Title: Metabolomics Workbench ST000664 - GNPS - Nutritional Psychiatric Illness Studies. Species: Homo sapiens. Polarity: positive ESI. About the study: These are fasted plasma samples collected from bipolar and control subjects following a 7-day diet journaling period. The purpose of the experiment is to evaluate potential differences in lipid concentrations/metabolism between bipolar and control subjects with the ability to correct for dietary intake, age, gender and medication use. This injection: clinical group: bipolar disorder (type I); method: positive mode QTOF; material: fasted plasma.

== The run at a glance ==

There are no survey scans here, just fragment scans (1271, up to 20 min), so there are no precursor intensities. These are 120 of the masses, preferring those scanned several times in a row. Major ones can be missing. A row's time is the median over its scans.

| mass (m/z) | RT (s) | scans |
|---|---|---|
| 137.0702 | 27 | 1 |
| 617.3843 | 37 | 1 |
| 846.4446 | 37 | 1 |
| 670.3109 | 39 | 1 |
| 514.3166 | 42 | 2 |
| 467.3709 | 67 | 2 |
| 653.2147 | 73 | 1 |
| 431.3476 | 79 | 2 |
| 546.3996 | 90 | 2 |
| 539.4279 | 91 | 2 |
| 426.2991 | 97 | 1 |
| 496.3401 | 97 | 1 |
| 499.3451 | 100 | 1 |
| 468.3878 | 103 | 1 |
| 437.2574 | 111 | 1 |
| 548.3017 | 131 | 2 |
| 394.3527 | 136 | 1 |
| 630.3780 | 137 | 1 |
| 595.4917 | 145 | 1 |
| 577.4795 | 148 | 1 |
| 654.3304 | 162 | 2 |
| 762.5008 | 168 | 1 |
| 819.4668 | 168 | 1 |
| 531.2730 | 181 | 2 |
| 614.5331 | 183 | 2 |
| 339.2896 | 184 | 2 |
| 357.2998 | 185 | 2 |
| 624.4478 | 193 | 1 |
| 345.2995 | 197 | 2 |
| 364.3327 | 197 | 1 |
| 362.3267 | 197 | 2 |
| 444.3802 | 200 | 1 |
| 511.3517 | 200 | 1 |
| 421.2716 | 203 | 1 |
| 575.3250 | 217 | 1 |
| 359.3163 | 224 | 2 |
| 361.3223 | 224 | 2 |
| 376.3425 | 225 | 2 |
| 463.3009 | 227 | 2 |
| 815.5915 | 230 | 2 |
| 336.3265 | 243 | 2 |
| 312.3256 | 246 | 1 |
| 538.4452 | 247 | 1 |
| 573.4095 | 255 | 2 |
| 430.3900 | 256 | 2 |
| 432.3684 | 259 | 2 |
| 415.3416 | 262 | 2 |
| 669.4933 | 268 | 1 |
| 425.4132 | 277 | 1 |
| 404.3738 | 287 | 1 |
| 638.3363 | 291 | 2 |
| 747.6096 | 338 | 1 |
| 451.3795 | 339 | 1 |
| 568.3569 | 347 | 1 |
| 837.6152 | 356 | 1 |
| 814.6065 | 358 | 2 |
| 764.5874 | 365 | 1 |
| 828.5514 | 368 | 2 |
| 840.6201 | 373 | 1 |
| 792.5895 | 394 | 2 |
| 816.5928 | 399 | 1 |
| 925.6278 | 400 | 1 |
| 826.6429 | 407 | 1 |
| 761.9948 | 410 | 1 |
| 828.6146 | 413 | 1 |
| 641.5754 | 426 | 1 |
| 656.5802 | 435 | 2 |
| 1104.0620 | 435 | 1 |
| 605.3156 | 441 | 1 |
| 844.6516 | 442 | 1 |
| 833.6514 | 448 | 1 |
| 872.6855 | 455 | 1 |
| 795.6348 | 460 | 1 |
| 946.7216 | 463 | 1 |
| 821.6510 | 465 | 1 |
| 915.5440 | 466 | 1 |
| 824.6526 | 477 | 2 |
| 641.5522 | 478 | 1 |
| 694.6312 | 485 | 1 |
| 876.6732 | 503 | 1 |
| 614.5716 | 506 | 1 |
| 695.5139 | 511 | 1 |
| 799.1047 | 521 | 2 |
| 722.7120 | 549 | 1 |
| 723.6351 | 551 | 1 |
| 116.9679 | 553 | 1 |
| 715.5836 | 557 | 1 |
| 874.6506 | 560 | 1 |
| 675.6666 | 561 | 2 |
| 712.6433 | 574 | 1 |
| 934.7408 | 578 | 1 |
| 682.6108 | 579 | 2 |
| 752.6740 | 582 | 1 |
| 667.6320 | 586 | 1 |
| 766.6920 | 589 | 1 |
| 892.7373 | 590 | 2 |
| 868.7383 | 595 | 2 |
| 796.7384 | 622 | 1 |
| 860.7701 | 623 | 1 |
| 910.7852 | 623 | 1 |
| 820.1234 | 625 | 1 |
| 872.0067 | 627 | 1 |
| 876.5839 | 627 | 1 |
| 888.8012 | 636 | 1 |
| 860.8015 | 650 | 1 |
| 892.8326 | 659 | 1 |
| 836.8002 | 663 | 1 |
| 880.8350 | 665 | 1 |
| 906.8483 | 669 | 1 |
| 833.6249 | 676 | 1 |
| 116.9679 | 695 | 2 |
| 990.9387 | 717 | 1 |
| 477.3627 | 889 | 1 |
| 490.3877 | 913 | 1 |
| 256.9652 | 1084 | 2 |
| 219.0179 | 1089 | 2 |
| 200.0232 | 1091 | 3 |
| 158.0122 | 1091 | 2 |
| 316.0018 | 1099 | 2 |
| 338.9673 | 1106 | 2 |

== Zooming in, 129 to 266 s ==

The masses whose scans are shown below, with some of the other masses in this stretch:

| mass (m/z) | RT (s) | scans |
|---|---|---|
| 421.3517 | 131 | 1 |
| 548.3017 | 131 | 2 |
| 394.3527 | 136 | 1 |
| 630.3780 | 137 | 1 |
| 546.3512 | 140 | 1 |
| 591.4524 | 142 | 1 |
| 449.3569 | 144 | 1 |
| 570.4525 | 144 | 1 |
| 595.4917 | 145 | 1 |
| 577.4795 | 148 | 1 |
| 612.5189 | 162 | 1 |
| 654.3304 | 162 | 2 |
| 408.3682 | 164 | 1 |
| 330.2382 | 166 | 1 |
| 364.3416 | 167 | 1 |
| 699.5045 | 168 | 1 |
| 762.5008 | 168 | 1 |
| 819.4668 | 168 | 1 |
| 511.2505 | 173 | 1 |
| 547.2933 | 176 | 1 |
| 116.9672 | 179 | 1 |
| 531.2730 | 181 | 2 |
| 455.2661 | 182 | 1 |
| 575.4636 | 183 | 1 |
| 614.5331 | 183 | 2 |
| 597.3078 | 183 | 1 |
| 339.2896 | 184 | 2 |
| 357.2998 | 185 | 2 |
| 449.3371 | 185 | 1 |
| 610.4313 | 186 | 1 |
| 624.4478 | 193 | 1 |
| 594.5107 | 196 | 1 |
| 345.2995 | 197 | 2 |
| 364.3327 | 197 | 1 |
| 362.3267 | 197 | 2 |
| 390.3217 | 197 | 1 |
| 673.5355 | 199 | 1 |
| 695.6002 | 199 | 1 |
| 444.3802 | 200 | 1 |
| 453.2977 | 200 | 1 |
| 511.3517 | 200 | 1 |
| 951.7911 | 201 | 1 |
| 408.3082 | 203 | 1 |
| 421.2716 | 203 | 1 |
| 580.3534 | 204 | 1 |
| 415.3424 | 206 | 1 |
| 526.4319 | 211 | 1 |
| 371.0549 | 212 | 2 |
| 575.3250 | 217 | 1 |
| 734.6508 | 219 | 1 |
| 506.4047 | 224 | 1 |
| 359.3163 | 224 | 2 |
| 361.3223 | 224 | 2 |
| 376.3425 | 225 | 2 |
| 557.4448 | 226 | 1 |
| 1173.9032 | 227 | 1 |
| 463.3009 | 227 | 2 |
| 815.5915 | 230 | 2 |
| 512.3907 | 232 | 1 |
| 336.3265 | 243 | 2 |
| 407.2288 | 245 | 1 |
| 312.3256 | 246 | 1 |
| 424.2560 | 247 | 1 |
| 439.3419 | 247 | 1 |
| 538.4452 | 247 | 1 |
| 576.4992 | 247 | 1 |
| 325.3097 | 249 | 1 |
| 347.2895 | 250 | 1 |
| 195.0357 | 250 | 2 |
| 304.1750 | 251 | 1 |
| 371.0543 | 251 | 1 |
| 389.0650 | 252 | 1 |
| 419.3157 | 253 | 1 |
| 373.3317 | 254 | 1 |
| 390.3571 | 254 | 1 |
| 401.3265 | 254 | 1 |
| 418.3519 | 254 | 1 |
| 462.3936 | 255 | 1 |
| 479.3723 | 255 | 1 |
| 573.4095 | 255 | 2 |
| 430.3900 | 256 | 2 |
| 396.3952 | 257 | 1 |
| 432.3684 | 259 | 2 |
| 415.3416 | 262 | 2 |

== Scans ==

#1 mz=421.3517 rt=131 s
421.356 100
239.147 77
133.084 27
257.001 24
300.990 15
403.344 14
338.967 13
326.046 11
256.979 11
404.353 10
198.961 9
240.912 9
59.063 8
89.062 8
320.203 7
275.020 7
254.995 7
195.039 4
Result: Best ion formula, uncertain: C23H49O6+.

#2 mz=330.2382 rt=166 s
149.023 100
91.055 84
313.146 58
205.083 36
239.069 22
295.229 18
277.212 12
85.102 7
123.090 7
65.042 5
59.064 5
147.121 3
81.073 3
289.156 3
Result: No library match. Formula: undetermined. By mass alone: 91.055 C7H7+, 85.102 C6H13+.

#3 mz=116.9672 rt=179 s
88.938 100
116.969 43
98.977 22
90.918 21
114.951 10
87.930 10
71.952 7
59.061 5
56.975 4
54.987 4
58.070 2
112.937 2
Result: Reads as inorganic or metal-containing ion. Confidence 0.80.

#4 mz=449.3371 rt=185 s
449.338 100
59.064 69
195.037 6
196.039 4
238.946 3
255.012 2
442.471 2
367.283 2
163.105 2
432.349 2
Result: Ion formula C26H45N2O4+; adduct and structure open. This ion alone may not settle the call.

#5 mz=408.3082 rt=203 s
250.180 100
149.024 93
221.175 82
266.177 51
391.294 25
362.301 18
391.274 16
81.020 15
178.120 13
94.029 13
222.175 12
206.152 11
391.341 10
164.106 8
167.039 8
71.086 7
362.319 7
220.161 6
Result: Best ion formula, uncertain: C24H42NO4+. A better scan would help confirm this. Confidence 0.78.

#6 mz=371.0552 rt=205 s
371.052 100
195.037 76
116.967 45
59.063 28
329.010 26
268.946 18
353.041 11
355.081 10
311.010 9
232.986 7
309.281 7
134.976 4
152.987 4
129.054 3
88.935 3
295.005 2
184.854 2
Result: Reads as metal adduct ion. Confidence 0.78.

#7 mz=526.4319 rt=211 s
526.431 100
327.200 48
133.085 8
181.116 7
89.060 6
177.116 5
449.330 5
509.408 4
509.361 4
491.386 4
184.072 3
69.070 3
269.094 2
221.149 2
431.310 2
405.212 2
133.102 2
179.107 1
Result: C27H60NO8+; most likely C27H56O8 as [M+NH4]+. No structure assigned. Confidence 0.85. Likely class: Organooxygen compounds. A better scan would help confirm this.

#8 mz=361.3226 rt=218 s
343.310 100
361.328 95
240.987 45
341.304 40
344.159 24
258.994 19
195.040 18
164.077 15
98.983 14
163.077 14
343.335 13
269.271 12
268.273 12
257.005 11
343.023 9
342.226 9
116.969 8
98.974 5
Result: Best ion formula, uncertain: C21H43O4+. The selected precursor is its M+2 isotope peak.

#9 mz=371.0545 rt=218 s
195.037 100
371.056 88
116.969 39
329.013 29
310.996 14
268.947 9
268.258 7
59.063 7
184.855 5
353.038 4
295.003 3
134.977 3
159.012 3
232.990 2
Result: Reads as metal adduct ion. Confidence 0.78.

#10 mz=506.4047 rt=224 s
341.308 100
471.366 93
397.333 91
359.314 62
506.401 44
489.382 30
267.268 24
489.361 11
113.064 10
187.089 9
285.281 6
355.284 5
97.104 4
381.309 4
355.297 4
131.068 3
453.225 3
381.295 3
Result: Peaks explained: 489.382 C27H53O7+, 397.333 C24H45O4+, 359.314 C21H43O4+, 267.268 C18H35O+. Ion formula C27H56NO7+; adduct and structure open. Confidence 1.00. Likely class: Glycerolipids.

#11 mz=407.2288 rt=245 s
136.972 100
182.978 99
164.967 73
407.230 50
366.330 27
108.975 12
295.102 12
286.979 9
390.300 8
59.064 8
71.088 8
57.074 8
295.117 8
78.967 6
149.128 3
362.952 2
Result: C20H39O4S2+; most likely C20H38O4S2 as [M+H]+. No structure assigned. Confidence 0.93.
Ranked candidates for C20H38O4S2 [M+H]+: CCCCC(CC)COC(=O)CSSCC(=O)OCC(CC)CCCC: 36%; CCCCC(C)CCOC(=O)CSSCC(=O)OCCC(C)CCCC: 5%; CC(C)CCC(C)COC(=O)CSSCC(=O)OCC(C)CCC(C)C: 5%; octyl 2-[(2-octoxy-2-oxoethyl)disulfanyl]acetate, CCCCCCCCOC(=O)CSSCC(=O)OCCCCCCCC: 4%; CCCC(C)C(C)COC(=O)CSSCC(=O)OCC(C)C(C)CCC: 4%; none of these: 46%

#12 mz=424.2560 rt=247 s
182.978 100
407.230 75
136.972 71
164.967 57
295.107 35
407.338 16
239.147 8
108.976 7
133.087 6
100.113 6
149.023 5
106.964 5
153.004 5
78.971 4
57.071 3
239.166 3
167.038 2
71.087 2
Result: Appears at about the same time as scan 11, and the two masses fit one molecule, C20H38O4S2, as [M+H]+ there and [M+NH4]+ here. So this ion is probably C20H42NO4S2+.
Ranked candidates for C20H38O4S2 [M+NH4]+: CCCCC(CC)COC(=O)CSSCC(=O)OCC(CC)CCCC: 29%; CC(C)CCCCCOC(=O)CSSCC(=O)OCCCCCC(C)C: 14%; octyl 2-[(2-octoxy-2-oxoethyl)disulfanyl]acetate, CCCCCCCCOC(=O)CSSCC(=O)OCCCCCCCC: 7%; CCCCC(C)CCOC(=O)CSSCC(=O)OCCC(C)CCCC: 4%; CC(C)CCC(C)COC(=O)CSSCC(=O)OCC(C)CCC(C)C: 3%; none of these: 43%

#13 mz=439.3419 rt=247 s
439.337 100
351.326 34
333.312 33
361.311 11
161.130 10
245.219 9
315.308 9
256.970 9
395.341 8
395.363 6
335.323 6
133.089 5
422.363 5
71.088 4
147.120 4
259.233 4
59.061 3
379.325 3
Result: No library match. Formula: undetermined. By mass alone: 59.061 C2H7N2+.

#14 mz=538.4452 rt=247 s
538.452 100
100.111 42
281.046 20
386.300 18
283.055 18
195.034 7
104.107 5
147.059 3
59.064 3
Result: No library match. Formula: undetermined. By mass alone: 104.107 C5H14NO+, 100.111 C6H14N+.

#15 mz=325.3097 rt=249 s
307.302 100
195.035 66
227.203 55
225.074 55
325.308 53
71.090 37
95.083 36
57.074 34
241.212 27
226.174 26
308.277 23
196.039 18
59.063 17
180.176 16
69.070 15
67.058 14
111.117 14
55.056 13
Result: Ion formula C21H41O2+; adduct and structure open.

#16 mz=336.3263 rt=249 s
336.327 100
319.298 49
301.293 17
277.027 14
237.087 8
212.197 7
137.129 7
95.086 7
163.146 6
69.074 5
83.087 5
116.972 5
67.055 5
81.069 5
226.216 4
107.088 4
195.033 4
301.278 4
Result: Fragment formulas: 319.298 C22H39O+, 95.086 C7H11+, 67.055 C5H7+. Ion formula C22H42NO+; adduct and structure open.

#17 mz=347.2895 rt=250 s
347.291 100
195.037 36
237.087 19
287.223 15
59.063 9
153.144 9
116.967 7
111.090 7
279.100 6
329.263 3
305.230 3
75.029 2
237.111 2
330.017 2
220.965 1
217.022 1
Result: Best ion formula, uncertain: C21H40NaO2+. This ion alone may not settle the call.

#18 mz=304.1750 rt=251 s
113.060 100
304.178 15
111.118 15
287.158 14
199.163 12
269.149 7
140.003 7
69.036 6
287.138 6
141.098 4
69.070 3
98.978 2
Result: Best ion formula, uncertain: C14H26NO6+. The call may need more than this one scan. Confidence 0.71.
Ranked candidates for C14H22O6 [M+NH4]+: C=C(C)C(=O)OCCOCCOCCOC(=O)C(=C)C: 38%; none of these: 62%

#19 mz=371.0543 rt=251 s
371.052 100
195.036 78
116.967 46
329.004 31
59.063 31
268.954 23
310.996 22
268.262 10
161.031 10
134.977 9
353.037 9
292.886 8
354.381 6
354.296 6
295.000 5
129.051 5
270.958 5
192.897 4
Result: Reads as metal adduct ion. Confidence 0.78.

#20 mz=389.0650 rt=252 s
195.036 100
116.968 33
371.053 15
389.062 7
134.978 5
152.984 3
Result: The ion at 195.036 would be the monomer if this is a proton-bound dimer. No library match. Formula: undetermined. Precursor loses H2O to 371.053.

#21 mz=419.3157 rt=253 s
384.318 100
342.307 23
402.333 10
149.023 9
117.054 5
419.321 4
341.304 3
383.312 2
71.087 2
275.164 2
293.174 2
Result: Best ion formula, uncertain: C26H43O4+. A better scan would help confirm this. Some main peaks are unassigned, so the spectrum may be mixed.

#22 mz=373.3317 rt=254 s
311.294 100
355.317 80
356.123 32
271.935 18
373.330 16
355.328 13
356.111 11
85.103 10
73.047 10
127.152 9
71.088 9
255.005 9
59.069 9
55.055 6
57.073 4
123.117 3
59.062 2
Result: Ion formula C22H45O4+; adduct and structure open. A better scan would help confirm this.

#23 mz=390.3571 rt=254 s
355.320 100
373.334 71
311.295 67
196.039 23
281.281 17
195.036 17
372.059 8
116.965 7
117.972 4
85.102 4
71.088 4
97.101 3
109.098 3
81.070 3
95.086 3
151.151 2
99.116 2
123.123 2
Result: Ion formula C22H48NO4+; adduct and structure open. Confidence 0.99.

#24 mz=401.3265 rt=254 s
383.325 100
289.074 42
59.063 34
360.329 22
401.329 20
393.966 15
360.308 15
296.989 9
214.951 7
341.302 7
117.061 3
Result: Best ion formula, uncertain: C23H45O5+. A better scan would help confirm this.

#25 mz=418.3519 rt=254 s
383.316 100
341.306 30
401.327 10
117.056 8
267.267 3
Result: C23H48NO5+; most likely C23H44O5 as [M+NH4]+. No structure assigned. Confidence 0.99. Likely class: Glycerolipids.

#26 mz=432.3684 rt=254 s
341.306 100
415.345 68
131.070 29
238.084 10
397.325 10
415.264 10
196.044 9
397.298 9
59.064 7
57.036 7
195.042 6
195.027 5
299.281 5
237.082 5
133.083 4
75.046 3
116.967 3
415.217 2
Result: Best ion formula, uncertain: C24H50NO5+.

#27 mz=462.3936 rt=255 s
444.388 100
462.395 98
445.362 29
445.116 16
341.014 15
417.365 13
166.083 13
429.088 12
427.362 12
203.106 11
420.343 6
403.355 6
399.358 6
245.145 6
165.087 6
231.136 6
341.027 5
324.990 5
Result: Best ion formula, uncertain: C29H52NO3+. A better scan would help confirm this.

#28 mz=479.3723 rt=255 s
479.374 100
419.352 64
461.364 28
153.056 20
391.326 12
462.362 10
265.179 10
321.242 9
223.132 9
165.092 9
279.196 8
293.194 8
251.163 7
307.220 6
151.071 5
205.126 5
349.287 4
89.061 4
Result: C29H51O5+; most likely C29H50O5 as [M+H]+. No structure assigned. Confidence 0.82.

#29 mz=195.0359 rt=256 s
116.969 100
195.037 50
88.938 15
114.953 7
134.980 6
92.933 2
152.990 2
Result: Reads as inorganic or metal-containing ion. Confidence 0.80.

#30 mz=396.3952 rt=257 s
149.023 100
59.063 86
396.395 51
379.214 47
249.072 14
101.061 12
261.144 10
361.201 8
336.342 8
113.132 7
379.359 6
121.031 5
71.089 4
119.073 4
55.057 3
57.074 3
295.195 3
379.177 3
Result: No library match. Formula: undetermined. By mass alone: 113.132 C8H17+, 101.061 C5H9O2+.

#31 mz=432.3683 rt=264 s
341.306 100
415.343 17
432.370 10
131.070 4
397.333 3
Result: C24H50NO5+; most likely C24H46O5 as [M+NH4]+. No structure assigned. Confidence 0.99.

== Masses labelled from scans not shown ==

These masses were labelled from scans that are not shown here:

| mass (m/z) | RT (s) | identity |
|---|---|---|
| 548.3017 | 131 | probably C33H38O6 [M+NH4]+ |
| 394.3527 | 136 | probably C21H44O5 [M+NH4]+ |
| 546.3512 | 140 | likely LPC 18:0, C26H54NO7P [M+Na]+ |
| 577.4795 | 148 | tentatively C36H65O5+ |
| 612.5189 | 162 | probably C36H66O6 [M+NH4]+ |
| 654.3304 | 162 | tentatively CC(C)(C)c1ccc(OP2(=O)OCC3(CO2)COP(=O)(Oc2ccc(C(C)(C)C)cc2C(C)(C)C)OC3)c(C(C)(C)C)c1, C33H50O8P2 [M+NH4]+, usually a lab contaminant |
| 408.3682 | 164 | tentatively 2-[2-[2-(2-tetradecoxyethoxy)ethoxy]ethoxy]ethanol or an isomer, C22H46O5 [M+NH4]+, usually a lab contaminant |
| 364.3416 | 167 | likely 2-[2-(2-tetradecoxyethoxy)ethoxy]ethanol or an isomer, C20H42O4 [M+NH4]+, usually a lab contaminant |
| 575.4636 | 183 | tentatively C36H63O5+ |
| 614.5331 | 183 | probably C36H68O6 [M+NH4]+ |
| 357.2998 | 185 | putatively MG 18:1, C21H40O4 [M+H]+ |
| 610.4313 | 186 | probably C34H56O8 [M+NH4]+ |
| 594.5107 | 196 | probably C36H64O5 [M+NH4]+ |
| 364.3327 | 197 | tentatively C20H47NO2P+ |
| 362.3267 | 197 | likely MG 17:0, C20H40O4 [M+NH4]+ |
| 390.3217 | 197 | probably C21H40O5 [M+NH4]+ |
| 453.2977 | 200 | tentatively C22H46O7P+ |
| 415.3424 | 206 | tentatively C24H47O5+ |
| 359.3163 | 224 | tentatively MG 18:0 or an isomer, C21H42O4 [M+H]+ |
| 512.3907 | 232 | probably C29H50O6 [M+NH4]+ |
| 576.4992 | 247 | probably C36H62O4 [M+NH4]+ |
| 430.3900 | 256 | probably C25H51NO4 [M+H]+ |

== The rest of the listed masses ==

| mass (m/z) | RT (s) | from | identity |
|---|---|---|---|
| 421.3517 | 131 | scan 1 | tentatively C23H49O6+ |
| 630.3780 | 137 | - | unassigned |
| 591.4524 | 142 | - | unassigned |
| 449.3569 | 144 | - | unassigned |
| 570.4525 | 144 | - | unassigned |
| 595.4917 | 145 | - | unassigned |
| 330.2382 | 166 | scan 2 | unassigned |
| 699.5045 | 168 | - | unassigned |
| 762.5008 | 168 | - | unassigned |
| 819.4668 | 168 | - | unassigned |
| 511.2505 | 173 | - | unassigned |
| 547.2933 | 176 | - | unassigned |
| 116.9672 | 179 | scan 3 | probably an inorganic or metal-containing ion |
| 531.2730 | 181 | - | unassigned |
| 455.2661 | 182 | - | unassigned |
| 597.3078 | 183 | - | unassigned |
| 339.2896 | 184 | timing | probably [M+H-H2O]+ of the molecule that gives 357.2998 (putatively MG 18:1) |
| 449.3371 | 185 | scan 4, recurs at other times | probably C26H45N2O4+ (perhaps background, or a peak's tail) |
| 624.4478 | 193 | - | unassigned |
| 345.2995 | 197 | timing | probably [M+H]+ of the molecule that gives 362.3267 (likely MG 17:0) |
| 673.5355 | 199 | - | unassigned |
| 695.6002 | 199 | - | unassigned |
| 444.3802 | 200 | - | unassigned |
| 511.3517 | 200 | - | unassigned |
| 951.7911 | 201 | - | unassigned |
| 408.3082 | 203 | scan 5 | tentatively C24H42NO4+ |
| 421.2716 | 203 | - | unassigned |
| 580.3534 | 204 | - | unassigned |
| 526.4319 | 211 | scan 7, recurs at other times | probably C27H56O8 [M+NH4]+ (perhaps background, or a peak's tail) |
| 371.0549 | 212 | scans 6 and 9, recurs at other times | probably a metal adduct ion (perhaps background, or a peak's tail) |
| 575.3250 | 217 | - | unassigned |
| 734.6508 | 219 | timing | probably [2M+NH4]+ of the molecule that gives 359.3163 (tentatively MG 18:0 or an isomer) |
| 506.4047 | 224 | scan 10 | C27H56NO7+ |
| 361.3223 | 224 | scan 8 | perhaps an isotope peak of C21H43O4+ |
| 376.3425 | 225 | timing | probably [M+NH4]+ of the molecule that gives 359.3163 (tentatively MG 18:0 or an isomer) |
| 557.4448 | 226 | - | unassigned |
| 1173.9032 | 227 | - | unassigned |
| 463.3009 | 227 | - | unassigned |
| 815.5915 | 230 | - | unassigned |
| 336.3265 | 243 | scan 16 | probably C22H42NO+ |
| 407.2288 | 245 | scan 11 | probably C20H38O4S2 [M+H]+ |
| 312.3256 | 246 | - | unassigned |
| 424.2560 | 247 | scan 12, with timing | probably [M+NH4]+ of the molecule that gives 407.2288 (C20H38O4S2) |
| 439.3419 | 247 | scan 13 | unassigned |
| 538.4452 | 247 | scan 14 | unassigned |
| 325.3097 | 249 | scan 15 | probably C21H41O2+ |
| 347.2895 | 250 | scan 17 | tentatively C21H40NaO2+ |
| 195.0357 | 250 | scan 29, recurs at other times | probably an inorganic or metal-containing ion (perhaps background, or a peak's tail) |
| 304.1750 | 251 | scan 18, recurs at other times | tentatively C14H26NO6+ (perhaps background, or a peak's tail) |
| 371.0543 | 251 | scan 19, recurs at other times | probably a metal adduct ion (perhaps background, or a peak's tail) |
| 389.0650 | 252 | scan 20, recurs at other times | unassigned (perhaps background, or a peak's tail) |
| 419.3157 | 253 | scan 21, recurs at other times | tentatively C26H43O4+ (the spectrum may be mixed) (perhaps background, or a peak's tail) |
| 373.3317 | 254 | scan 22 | probably C22H45O4+ |
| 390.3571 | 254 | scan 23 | C22H48NO4+ |
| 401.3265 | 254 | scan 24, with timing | probably [M+H]+ of the molecule that gives 418.3519 (C23H44O5) |
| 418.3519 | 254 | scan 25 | probably C23H44O5 [M+NH4]+ |
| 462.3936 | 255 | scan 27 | tentatively C29H52NO3+ |
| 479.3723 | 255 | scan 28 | probably C29H50O5 [M+H]+ |
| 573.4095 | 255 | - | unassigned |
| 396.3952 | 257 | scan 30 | unassigned |
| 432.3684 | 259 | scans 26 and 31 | probably C24H46O5 [M+NH4]+ |
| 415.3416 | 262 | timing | probably [M+H]+ of the molecule that gives 432.3684 (C24H46O5) |

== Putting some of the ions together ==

- At 185 s, 2 masses probably come from one molecule, putatively MG 18:1 (C21H40O4): 357.2998 [M+H]+ and 339.2896 [M+H-H2O]+.
- At 197 s, 2 masses probably come from one molecule, likely MG 17:0 (C20H40O4): 362.3267 [M+NH4]+ and 345.2995 [M+H]+.
- At 224 s, 3 masses probably come from one molecule, tentatively MG 18:0 or an isomer (C21H42O4): 359.3163 [M+H]+, 376.3425 [M+NH4]+ and 734.6508 [2M+NH4]+.
- At 245 s, 2 masses probably come from one molecule, C20H38O4S2: 407.2288 [M+H]+ and 424.2560 [M+NH4]+.
- At 254 s, 2 masses probably come from one molecule, C23H44O5: 418.3519 [M+NH4]+ and 401.3265 [M+H]+.
- At 259 s, 2 masses probably come from one molecule, C24H46O5: 432.3684 [M+NH4]+ and 415.3416 [M+H]+.